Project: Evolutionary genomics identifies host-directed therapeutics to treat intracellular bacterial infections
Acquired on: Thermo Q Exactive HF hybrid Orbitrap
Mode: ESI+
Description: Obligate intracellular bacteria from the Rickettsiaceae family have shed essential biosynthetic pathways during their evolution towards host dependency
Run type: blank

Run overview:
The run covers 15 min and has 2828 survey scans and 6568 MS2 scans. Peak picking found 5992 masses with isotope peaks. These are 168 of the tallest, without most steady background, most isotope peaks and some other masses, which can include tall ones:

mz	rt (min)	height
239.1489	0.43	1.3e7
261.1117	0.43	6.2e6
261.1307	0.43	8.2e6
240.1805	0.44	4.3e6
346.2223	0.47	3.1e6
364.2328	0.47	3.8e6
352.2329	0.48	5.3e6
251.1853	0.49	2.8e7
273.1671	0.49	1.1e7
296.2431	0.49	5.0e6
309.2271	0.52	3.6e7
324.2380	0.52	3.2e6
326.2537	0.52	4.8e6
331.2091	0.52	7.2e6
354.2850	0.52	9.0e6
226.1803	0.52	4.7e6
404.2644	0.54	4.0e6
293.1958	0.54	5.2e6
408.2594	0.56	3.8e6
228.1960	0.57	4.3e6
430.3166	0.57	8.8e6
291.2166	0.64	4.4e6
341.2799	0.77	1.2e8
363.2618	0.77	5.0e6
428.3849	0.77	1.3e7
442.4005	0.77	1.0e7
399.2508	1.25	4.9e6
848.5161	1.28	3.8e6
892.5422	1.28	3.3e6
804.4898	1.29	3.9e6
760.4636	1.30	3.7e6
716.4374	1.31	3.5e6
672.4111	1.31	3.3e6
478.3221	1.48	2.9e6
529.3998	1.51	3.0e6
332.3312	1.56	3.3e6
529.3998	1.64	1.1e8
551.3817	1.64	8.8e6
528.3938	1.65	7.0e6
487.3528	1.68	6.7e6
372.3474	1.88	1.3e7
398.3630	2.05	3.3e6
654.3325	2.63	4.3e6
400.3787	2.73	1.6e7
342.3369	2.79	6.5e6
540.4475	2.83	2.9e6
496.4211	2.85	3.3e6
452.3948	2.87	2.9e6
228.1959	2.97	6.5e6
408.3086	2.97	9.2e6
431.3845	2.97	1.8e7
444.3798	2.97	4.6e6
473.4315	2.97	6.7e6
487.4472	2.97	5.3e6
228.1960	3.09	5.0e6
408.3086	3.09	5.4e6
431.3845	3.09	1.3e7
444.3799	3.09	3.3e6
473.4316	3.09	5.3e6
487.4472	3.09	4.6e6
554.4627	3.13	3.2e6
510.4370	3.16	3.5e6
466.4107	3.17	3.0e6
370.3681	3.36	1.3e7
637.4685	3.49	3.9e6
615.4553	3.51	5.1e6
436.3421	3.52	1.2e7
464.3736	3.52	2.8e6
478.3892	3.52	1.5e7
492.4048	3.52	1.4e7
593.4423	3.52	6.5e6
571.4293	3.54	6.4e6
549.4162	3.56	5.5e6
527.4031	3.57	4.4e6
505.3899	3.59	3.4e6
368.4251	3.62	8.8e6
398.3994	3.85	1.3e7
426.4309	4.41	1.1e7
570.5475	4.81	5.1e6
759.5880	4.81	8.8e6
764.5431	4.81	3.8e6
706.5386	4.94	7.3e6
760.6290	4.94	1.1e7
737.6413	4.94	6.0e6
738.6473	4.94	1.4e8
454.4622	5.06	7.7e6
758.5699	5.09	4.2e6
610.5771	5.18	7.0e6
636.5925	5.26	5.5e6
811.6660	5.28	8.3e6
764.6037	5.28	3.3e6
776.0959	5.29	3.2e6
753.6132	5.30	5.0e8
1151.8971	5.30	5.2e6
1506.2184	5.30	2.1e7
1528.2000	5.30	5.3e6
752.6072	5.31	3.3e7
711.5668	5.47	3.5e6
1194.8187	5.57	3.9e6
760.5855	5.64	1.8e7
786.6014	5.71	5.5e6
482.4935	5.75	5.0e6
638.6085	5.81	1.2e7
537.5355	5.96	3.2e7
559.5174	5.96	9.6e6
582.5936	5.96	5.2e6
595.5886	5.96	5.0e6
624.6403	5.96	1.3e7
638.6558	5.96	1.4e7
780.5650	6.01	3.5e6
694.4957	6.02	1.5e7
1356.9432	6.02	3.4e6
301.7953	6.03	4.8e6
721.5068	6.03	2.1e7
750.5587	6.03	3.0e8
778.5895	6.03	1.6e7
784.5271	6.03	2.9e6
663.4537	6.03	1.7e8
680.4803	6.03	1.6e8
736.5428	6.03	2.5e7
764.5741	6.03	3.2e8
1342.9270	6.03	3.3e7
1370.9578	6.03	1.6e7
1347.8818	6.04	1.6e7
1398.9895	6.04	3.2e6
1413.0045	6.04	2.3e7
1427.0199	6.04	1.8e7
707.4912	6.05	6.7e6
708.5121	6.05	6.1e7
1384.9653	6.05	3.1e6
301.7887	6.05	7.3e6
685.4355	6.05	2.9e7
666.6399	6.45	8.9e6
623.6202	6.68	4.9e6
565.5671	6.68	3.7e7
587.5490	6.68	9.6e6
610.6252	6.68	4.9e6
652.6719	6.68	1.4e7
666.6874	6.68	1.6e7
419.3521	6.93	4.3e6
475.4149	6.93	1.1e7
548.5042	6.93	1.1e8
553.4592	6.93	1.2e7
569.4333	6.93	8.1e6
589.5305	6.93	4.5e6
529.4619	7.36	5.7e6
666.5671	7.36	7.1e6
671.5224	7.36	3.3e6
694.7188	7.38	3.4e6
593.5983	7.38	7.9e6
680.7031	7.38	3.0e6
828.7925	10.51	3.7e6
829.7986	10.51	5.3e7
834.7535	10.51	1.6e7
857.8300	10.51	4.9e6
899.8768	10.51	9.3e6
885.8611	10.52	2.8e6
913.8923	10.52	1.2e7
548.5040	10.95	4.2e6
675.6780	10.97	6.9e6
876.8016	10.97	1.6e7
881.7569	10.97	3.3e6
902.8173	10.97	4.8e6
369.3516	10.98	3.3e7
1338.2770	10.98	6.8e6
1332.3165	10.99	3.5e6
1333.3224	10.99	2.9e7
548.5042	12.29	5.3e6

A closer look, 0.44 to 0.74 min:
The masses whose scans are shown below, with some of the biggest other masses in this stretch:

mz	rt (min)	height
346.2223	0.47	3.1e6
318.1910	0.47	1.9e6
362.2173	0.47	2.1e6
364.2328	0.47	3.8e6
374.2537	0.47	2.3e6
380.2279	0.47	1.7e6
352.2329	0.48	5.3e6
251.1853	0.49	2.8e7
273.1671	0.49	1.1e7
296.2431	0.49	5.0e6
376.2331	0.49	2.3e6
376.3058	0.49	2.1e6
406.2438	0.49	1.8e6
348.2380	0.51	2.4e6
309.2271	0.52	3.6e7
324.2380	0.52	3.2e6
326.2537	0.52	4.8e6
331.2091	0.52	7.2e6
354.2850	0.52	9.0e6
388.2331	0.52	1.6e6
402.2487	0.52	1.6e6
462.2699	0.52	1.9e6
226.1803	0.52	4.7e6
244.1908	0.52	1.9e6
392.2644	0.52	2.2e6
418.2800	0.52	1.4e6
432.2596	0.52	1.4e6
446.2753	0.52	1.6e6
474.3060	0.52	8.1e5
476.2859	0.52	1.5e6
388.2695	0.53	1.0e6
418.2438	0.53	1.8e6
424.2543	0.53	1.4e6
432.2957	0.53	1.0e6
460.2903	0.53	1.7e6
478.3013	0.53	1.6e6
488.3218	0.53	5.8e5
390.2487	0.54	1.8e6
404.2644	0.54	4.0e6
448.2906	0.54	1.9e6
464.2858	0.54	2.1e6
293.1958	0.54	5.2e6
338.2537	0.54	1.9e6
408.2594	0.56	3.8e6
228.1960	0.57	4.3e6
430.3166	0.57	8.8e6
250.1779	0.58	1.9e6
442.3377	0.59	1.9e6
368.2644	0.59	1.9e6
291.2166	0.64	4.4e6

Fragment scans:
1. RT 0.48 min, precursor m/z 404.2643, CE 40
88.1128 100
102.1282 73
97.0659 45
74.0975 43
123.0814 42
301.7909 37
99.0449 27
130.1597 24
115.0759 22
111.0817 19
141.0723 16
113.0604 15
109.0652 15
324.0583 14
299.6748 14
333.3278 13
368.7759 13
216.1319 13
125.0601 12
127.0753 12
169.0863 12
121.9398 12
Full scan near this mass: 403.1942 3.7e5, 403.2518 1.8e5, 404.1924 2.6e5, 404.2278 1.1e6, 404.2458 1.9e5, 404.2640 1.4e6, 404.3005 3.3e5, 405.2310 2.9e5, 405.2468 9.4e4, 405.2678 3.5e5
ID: The ion is C20H38NO7+. A better scan would help confirm this. Estimated probability 0.91. The spectrum may be mixed.
Assigned peaks:
97.0659: C6H9O+
99.0449: C5H7O2+
109.0652: C7H9O+
111.0817: C7H11O+
113.0604: C6H9O2+
115.0759: C6H11O2+
123.0814: C8H11O+
125.0601: C7H9O2+
127.0753: C7H11O2+
169.0863: C9H13O3+

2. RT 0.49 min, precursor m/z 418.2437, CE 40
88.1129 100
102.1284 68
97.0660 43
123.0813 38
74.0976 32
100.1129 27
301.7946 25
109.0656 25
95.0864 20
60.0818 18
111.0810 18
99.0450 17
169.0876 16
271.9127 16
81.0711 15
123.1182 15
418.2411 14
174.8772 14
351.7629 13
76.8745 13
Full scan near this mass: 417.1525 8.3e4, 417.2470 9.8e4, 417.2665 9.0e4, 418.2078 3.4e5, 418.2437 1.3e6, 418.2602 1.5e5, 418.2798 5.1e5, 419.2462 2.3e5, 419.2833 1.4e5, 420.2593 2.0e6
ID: The ion is C20H36NO8+. A better scan would help confirm this. Estimated probability 0.98.
Assigned peaks:
81.0711: C6H9+
95.0864: C7H11+
97.0660: C6H9O+
99.0450: C5H7O2+
109.0656: C7H9O+
111.0810: C7H11O+
123.0813: C8H11O+
123.1182: C9H15+
169.0876: C9H13O3+

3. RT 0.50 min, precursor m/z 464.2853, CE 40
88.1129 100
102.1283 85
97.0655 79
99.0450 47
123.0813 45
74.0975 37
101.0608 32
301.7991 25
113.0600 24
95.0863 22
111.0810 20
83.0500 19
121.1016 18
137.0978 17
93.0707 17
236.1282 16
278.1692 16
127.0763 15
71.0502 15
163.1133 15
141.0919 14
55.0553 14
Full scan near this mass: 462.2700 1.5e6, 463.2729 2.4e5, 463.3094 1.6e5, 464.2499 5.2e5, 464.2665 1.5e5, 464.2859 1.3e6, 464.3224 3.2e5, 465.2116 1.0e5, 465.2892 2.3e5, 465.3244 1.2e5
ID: Best ion formula, uncertain: C22H42NO9+. Another ion of the same compound would help confirm this. Estimated probability 0.79.
Assigned peaks:
55.0553: C4H7+
71.0502: C4H7O+
74.0975: C4H12N+
83.0500: C5H7O+
88.1129: C5H14N+
93.0707: C7H9+
95.0863: C7H11+
97.0655: C6H9O+
99.0450: C5H7O2+
101.0608: C5H9O2+
102.1283: C6H16N+
111.0810: C7H11O+
113.0600: C6H9O2+
121.1016: C9H13+
123.0813: C8H11O+
127.0763: C7H11O2+
137.0978: C9H13O+
141.0919: C8H13O2+
163.1133: C11H15O+

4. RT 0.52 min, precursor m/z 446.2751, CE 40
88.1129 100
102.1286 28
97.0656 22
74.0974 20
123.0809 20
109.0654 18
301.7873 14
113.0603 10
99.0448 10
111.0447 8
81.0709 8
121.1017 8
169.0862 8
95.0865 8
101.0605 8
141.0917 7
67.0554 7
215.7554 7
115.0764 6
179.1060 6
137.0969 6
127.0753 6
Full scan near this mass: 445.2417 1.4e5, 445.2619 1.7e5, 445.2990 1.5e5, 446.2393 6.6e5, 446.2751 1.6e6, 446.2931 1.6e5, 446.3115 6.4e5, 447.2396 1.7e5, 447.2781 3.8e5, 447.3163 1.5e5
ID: Best ion formula, uncertain: C22H40NO8+. Estimated probability 0.86.
Assigned peaks:
67.0554: C5H7+
81.0709: C6H9+
95.0865: C7H11+
97.0656: C6H9O+
99.0448: C5H7O2+
101.0605: C5H9O2+
109.0654: C7H9O+
111.0447: C6H7O2+
113.0603: C6H9O2+
115.0764: C6H11O2+
121.1017: C9H13+
123.0809: C8H11O+
127.0753: C7H11O2+
137.0969: C9H13O+
141.0917: C8H13O2+
169.0862: C9H13O3+

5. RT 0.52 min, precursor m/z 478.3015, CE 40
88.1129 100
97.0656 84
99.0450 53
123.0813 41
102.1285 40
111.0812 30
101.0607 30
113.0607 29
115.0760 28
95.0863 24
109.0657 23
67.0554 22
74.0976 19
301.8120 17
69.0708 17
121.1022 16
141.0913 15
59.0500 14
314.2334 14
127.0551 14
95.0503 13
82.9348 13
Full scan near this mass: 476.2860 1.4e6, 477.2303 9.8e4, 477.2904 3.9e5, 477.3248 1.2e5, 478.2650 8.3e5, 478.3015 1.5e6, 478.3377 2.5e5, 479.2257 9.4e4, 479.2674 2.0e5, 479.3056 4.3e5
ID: Formula candidates: C23H44NO9+ 0.82. If C23H44NO9+: fragments: 141.0913 C8H13O2+, 127.0551 C10H7+, 123.0813 C8H11O+, 121.1022 C9H13+, 115.0760 C6H11O2+, 113.0607 C6H9O2+, 111.0812 C7H11O+, 109.0657 C7H9O+, 101.0607 C5H9O2+, 99.0450 C5H7O2+, 97.0656 C6H9O+, 95.0863 C7H11+, 95.0503 C6H7O+, 69.0708 C5H9+, 67.0554 C5H7+, 59.0500 C3H7O+.

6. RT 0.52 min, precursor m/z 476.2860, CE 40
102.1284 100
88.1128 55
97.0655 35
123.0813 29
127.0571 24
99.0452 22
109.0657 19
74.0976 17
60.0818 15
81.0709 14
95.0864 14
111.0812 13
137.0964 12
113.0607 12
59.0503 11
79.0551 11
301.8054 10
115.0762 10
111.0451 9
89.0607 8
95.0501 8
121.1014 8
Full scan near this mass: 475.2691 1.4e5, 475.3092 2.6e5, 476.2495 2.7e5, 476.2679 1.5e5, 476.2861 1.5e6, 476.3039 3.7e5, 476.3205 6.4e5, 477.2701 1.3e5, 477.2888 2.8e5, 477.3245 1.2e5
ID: Formula candidates: C23H42NO9+ 0.70. If C23H42NO9+: peaks explained: 137.0964 C9H13O+, 123.0813 C8H11O+, 121.1014 C9H13+, 115.0762 C6H11O2+, 113.0607 C6H9O2+, 111.0812 C7H11O+, 111.0451 C6H7O2+, 109.0657 C7H9O+, 99.0452 C5H7O2+, 97.0655 C6H9O+, 95.0864 C7H11+, 95.0501 C6H7O+, 89.0607 C4H9O2+, 81.0709 C6H9+, 79.0551 C6H7+, 59.0503 C3H7O+.

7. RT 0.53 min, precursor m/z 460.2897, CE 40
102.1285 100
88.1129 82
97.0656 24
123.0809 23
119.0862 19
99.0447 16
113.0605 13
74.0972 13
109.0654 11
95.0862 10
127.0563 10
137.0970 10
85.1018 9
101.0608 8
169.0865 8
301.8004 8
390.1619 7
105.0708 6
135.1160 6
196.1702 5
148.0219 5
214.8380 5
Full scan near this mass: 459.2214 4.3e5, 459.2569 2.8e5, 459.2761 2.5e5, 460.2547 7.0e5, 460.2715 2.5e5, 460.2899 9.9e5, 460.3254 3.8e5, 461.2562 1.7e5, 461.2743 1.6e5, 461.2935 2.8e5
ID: Small ions: 137.0970 C9H13O+, 123.0809 C8H11O+, 119.0862 C9H11+, 113.0605 C6H9O2+, 109.0654 C7H9O+, 105.0708 C8H9+, 102.1285 C6H16N+, 101.0608 C5H9O2+, 99.0447 C5H7O2+, 97.0656 C6H9O+, 95.0862 C7H11+, 88.1129 C5H14N+, 85.1018 C6H13+, 74.0972 C4H12N+. Formula candidates: C23H42NO8+ 0.45. The spectrum may be mixed.

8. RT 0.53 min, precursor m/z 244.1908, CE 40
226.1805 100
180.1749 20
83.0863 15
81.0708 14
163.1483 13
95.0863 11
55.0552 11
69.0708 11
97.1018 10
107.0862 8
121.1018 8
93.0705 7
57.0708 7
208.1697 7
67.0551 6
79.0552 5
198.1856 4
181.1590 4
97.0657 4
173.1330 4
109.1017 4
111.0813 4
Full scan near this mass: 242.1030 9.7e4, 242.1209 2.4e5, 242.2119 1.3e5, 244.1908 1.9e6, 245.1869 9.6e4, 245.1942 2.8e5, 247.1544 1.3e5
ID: The ion is C13H26NO3+.

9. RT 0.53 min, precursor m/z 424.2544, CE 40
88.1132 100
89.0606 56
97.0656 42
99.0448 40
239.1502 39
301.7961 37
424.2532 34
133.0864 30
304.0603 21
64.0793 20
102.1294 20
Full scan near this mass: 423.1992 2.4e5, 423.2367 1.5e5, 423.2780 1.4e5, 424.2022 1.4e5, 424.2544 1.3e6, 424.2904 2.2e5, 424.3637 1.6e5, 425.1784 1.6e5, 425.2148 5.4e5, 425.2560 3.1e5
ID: Best ion formula, uncertain: C19H38NO9+. Another ion of the same compound would help confirm this. Estimated probability 0.60.
Assigned peaks:
88.1132: C5H14N+
89.0606: C4H9O2+
97.0656: C6H9O+
99.0448: C5H7O2+
102.1294: C6H16N+
133.0864: C6H13O3+
239.1502: C10H23O6+
424.2532: C19H38NO9+ (precursor)

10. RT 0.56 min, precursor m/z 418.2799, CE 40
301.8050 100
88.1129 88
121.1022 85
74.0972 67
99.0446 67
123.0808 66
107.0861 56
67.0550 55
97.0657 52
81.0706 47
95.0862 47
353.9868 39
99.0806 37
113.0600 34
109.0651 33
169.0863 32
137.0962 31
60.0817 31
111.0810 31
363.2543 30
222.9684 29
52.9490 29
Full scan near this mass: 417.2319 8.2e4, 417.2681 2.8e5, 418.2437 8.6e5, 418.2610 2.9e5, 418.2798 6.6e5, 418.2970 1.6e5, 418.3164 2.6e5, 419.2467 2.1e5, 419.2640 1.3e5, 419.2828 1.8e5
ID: Best ion formula, uncertain: C21H40NO7+. This spectrum alone may not be enough to confirm it. Estimated probability 0.75. The spectrum may be mixed.
Assigned peaks:
67.0550: C5H7+
81.0706: C6H9+
95.0862: C7H11+
97.0657: C6H9O+
99.0446: C5H7O2+
99.0806: C6H11O+
107.0861: C8H11+
109.0651: C7H9O+
111.0810: C7H11O+
113.0600: C6H9O2+
121.1022: C9H13+
123.0808: C8H11O+
137.0962: C9H13O+
169.0863: C9H13O3+

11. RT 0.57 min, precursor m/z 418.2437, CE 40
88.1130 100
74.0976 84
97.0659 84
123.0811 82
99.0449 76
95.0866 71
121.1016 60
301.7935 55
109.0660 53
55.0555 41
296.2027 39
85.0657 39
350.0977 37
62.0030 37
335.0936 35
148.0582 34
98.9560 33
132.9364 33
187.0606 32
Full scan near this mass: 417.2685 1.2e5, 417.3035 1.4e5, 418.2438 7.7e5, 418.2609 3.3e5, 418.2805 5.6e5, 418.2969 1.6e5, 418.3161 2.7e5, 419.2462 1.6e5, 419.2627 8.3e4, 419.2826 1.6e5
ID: The ion is C20H36NO8+. A better scan would help confirm this. Estimated probability 0.98. The spectrum may be mixed.
Assigned peaks:
55.0555: C4H7+
85.0657: C5H9O+
95.0866: C7H11+
97.0659: C6H9O+
99.0449: C5H7O2+
109.0660: C7H9O+
121.1016: C9H13+
123.0811: C8H11O+
187.0606: C8H11O5+

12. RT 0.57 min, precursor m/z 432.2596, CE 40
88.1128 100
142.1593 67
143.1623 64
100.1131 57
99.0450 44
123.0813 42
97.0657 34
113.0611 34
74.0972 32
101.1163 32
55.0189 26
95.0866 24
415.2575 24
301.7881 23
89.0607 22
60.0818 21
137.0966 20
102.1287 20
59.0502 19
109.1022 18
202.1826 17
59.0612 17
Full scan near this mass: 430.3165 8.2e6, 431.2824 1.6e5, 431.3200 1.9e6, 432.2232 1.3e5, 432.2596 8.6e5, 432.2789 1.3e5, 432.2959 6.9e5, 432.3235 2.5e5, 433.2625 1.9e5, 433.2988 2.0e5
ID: Best ion formula, uncertain: C21H38NO8+. Estimated probability 0.58. The spectrum may be mixed.
Assigned peaks:
55.0189: C3H3O+
59.0502: C3H7O+
60.0818: C3H10N+
74.0972: C4H12N+
88.1128: C5H14N+
89.0607: C4H9O2+
95.0866: C7H11+
97.0657: C6H9O+
99.0450: C5H7O2+
100.1131: C6H14N+
102.1287: C6H16N+
109.1022: C8H13+
113.0611: C6H9O2+
123.0813: C8H11O+
137.0966: C9H13O+
142.1593: C9H20N+

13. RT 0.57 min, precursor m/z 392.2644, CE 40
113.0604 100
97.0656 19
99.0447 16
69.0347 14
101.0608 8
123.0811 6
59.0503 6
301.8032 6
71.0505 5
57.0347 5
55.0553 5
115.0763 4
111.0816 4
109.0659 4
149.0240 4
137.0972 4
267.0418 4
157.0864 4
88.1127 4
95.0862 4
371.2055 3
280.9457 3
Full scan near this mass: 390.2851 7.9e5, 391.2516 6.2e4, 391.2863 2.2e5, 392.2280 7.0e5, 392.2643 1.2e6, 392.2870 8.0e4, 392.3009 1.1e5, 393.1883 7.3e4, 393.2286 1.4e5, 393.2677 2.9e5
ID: The ion is C19H38NO7+. Estimated probability 0.95.
Chance of each structure for C19H34O7 [M+NH4]+:
C=C(C)C(=O)OCCOCCOCCOCCOC(=O)CCCCCC 7%
C#CCOCCOCCOCCOCCOCCCC(=O)OC(C)(C)C 4%
none of these 89%
Assigned peaks:
55.0553: C4H7+
57.0347: C3H5O+
59.0503: C3H7O+
69.0347: C4H5O+
71.0505: C4H7O+
97.0656: C6H9O+
99.0447: C5H7O2+
101.0608: C5H9O2+
109.0659: C7H9O+
111.0816: C7H11O+
113.0604: C6H9O2+
115.0763: C6H11O2+
123.0811: C8H11O+
149.0240: C8H5O3+

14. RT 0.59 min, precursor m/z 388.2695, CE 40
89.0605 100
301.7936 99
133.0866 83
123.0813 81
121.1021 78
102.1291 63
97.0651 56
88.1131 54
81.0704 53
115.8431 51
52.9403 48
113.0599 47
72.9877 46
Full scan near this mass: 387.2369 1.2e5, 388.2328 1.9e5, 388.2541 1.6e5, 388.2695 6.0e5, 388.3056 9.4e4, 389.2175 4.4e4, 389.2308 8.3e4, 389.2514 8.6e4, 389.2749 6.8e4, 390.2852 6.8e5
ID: Best ion formula, uncertain: C20H38NO6+. Estimated probability 0.54.
Assigned peaks:
81.0704: C6H9+
88.1131: C5H14N+
89.0605: C4H9O2+
97.0651: C6H9O+
102.1291: C6H16N+
113.0599: C6H9O2+
121.1021: C9H13+
123.0813: C8H11O+
133.0866: C6H13O3+

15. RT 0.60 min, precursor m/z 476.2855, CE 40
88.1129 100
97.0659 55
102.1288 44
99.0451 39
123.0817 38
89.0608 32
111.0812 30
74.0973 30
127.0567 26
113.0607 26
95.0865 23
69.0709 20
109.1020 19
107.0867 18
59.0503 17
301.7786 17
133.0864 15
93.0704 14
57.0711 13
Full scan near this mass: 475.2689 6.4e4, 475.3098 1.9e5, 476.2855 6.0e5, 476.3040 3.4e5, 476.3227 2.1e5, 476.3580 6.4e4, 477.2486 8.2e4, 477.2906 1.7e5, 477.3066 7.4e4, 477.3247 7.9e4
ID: Formula candidates: C23H42NO9+ 0.88. If C23H42NO9+: assigned ions: 133.0864 C6H13O3+, 123.0817 C8H11O+, 113.0607 C6H9O2+, 111.0812 C7H11O+, 109.1020 C8H13+, 107.0867 C8H11+, 99.0451 C5H7O2+, 97.0659 C6H9O+, 95.0865 C7H11+, 93.0704 C7H9+, 89.0608 C4H9O2+, 69.0709 C5H9+, 59.0503 C3H7O+, 57.0711 C4H9+. The spectrum may be mixed.

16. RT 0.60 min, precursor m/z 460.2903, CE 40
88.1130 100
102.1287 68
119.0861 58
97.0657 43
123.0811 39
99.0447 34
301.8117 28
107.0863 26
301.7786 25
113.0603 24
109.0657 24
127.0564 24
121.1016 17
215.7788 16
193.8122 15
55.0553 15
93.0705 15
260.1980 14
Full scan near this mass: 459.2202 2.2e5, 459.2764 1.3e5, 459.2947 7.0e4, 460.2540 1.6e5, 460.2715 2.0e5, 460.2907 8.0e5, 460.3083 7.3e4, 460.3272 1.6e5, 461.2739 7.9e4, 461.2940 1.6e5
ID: Formula candidates: C23H42NO8+ 0.85. If C23H42NO8+: assigned ions: 123.0811 C8H11O+, 121.1016 C9H13+, 119.0861 C9H11+, 113.0603 C6H9O2+, 109.0657 C7H9O+, 107.0863 C8H11+, 99.0447 C5H7O2+, 97.0657 C6H9O+, 93.0705 C7H9+, 55.0553 C4H7+.

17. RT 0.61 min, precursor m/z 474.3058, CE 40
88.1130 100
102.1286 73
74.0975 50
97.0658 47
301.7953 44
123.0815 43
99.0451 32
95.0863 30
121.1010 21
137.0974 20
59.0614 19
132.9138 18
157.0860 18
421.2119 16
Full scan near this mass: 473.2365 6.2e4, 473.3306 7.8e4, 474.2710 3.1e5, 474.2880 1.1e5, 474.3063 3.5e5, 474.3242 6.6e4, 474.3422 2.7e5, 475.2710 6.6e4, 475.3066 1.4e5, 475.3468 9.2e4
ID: Small ions: 137.0974 C9H13O+, 123.0815 C8H11O+, 102.1286 C6H16N+, 99.0451 C5H7O2+, 97.0658 C6H9O+, 95.0863 C7H11+, 88.1130 C5H14N+. The spectrum may be mixed.

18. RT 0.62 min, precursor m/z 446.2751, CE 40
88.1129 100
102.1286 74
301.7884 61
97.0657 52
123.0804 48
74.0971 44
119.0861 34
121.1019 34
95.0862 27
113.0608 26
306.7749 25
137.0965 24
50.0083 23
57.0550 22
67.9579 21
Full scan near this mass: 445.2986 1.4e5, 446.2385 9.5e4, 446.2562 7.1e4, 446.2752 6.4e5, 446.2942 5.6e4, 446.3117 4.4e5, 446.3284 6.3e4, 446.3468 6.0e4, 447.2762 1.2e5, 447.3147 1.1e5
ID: Best ion formula, uncertain: C22H40NO8+. A better scan would help confirm this. Estimated probability 0.84. The spectrum may be mixed.
Assigned peaks:
95.0862: C7H11+
97.0657: C6H9O+
113.0608: C6H9O2+
119.0861: C9H11+
121.1019: C9H13+
123.0804: C8H11O+
137.0965: C9H13O+

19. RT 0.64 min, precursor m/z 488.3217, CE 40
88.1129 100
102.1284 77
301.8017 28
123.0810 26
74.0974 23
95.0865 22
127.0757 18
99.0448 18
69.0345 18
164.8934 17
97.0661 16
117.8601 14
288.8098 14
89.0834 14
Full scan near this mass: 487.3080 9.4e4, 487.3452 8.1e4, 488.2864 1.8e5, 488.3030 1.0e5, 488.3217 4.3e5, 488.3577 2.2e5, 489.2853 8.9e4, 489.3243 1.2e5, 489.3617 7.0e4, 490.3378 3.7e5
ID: Formula candidates: C25H46NO8+ 0.84. If C25H46NO8+: fragment formulas: 127.0757 C7H11O2+, 123.0810 C8H11O+, 99.0448 C5H7O2+, 97.0661 C6H9O+, 95.0865 C7H11+, 69.0345 C4H5O+. The spectrum may be mixed.

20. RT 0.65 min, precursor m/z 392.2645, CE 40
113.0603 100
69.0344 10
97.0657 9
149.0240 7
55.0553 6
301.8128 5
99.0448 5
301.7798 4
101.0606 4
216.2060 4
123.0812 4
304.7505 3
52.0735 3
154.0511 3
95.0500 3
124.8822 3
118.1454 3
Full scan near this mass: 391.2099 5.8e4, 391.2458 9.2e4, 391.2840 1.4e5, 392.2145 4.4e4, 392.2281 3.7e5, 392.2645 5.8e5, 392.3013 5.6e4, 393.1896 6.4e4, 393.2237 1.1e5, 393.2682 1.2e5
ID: The ion is C19H38NO7+. Estimated probability 0.95.
Assigned peaks:
55.0553: C4H7+
69.0344: C4H5O+
97.0657: C6H9O+
99.0448: C5H7O2+
101.0606: C5H9O2+
113.0603: C6H9O2+
123.0812: C8H11O+
149.0240: C8H5O3+

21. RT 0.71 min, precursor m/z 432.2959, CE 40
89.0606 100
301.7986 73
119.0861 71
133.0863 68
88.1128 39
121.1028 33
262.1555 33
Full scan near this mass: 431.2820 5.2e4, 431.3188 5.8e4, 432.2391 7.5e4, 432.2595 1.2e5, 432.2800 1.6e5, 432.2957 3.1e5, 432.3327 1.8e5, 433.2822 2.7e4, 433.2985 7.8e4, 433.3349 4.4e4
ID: Best ion formula, uncertain: C22H42NO7+. Estimated probability 0.67. The spectrum may be mixed.
Assigned peaks:
88.1128: C5H14N+
89.0606: C4H9O2+
119.0861: C9H11+
121.1028: C9H13+
133.0863: C6H13O3+

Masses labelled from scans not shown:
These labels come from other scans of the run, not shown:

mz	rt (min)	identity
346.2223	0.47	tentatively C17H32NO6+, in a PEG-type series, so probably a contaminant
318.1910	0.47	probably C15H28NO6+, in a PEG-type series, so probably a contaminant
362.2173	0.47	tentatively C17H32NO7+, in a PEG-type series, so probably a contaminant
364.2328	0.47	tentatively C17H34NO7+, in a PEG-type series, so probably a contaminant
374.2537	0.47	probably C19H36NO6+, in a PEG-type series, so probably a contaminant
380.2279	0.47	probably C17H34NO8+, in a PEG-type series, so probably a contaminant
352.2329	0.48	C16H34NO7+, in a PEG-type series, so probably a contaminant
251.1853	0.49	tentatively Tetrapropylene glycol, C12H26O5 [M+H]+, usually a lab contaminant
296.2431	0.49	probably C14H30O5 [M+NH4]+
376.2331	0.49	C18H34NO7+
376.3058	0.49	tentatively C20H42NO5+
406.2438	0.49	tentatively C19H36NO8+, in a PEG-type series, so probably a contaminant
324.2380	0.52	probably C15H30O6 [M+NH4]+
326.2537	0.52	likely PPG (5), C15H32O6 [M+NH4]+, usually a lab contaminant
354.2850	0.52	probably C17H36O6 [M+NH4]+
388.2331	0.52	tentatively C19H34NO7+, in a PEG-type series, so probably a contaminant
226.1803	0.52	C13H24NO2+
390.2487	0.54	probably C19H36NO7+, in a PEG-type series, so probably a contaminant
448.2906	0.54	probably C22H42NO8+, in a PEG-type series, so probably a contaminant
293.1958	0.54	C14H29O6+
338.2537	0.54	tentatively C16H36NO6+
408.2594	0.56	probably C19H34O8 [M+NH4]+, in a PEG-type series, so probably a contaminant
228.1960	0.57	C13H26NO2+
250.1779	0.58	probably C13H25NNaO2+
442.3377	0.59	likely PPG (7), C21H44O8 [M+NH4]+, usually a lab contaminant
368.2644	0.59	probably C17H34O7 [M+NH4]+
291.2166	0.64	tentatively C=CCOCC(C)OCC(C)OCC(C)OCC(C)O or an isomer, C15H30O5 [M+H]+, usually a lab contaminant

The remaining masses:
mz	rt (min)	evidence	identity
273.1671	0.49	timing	probably [M+Na]+ of the molecule that gives 251.1853 (tentatively Tetrapropylene glycol), usually a lab contaminant
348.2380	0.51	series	probably an ethoxylated polymer, in a series with steps of C2H4O
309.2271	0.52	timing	probably [M+H]+ of the molecule that gives 326.2537 (likely PPG (5)), usually a lab contaminant
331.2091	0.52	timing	probably [M+Na]+ of the molecule that gives 326.2537 (likely PPG (5)), usually a lab contaminant
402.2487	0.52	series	probably an ethoxylated polymer, in a series with steps of C2H4O
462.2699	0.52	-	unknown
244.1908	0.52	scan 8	probably C13H26NO3+
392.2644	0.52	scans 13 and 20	C19H38NO7+, in a PEG-type series, so probably a contaminant
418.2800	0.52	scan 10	tentatively C21H40NO7+ (the spectrum may be mixed), in a PEG-type series, so probably a contaminant
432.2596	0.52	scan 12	tentatively C21H38NO8+ (the spectrum may be mixed), in a PEG-type series, so probably a contaminant
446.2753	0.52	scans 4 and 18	tentatively C22H40NO8+, in a PEG-type series, so probably a contaminant
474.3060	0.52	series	probably an ethoxylated polymer, in a series with steps of C2H4O
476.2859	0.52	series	probably an ethoxylated polymer, in a series with steps of C2H4O
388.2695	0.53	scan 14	tentatively C20H38NO6+, in a PEG-type series, so probably a contaminant
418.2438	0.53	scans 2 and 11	probably C20H36NO8+
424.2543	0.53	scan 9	tentatively C19H38NO9+, in a PEG-type series, so probably a contaminant
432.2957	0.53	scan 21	tentatively C22H42NO7+ (the spectrum may be mixed), in a PEG-type series, so probably a contaminant
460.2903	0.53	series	probably an ethoxylated polymer, in a series with steps of C2H4O
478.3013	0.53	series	probably an ethoxylated polymer, in a series with steps of C2H4O
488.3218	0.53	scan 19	unknown
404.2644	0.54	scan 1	probably C20H38NO7+ (the spectrum may be mixed), in a PEG-type series, so probably a contaminant
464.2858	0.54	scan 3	tentatively C22H42NO9+
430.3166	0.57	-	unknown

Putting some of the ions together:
- At 0.49 min, 2 masses probably come from one molecule, tentatively Tetrapropylene glycol (C12H26O5), usually a lab contaminant: 251.1853 [M+H]+ and 273.1671 [M+Na]+.
- At 0.52 min, 3 masses probably come from one molecule, likely PPG (5) (C15H32O6), usually a lab contaminant: 326.2537 [M+NH4]+, 309.2271 [M+H]+ and 331.2091 [M+Na]+.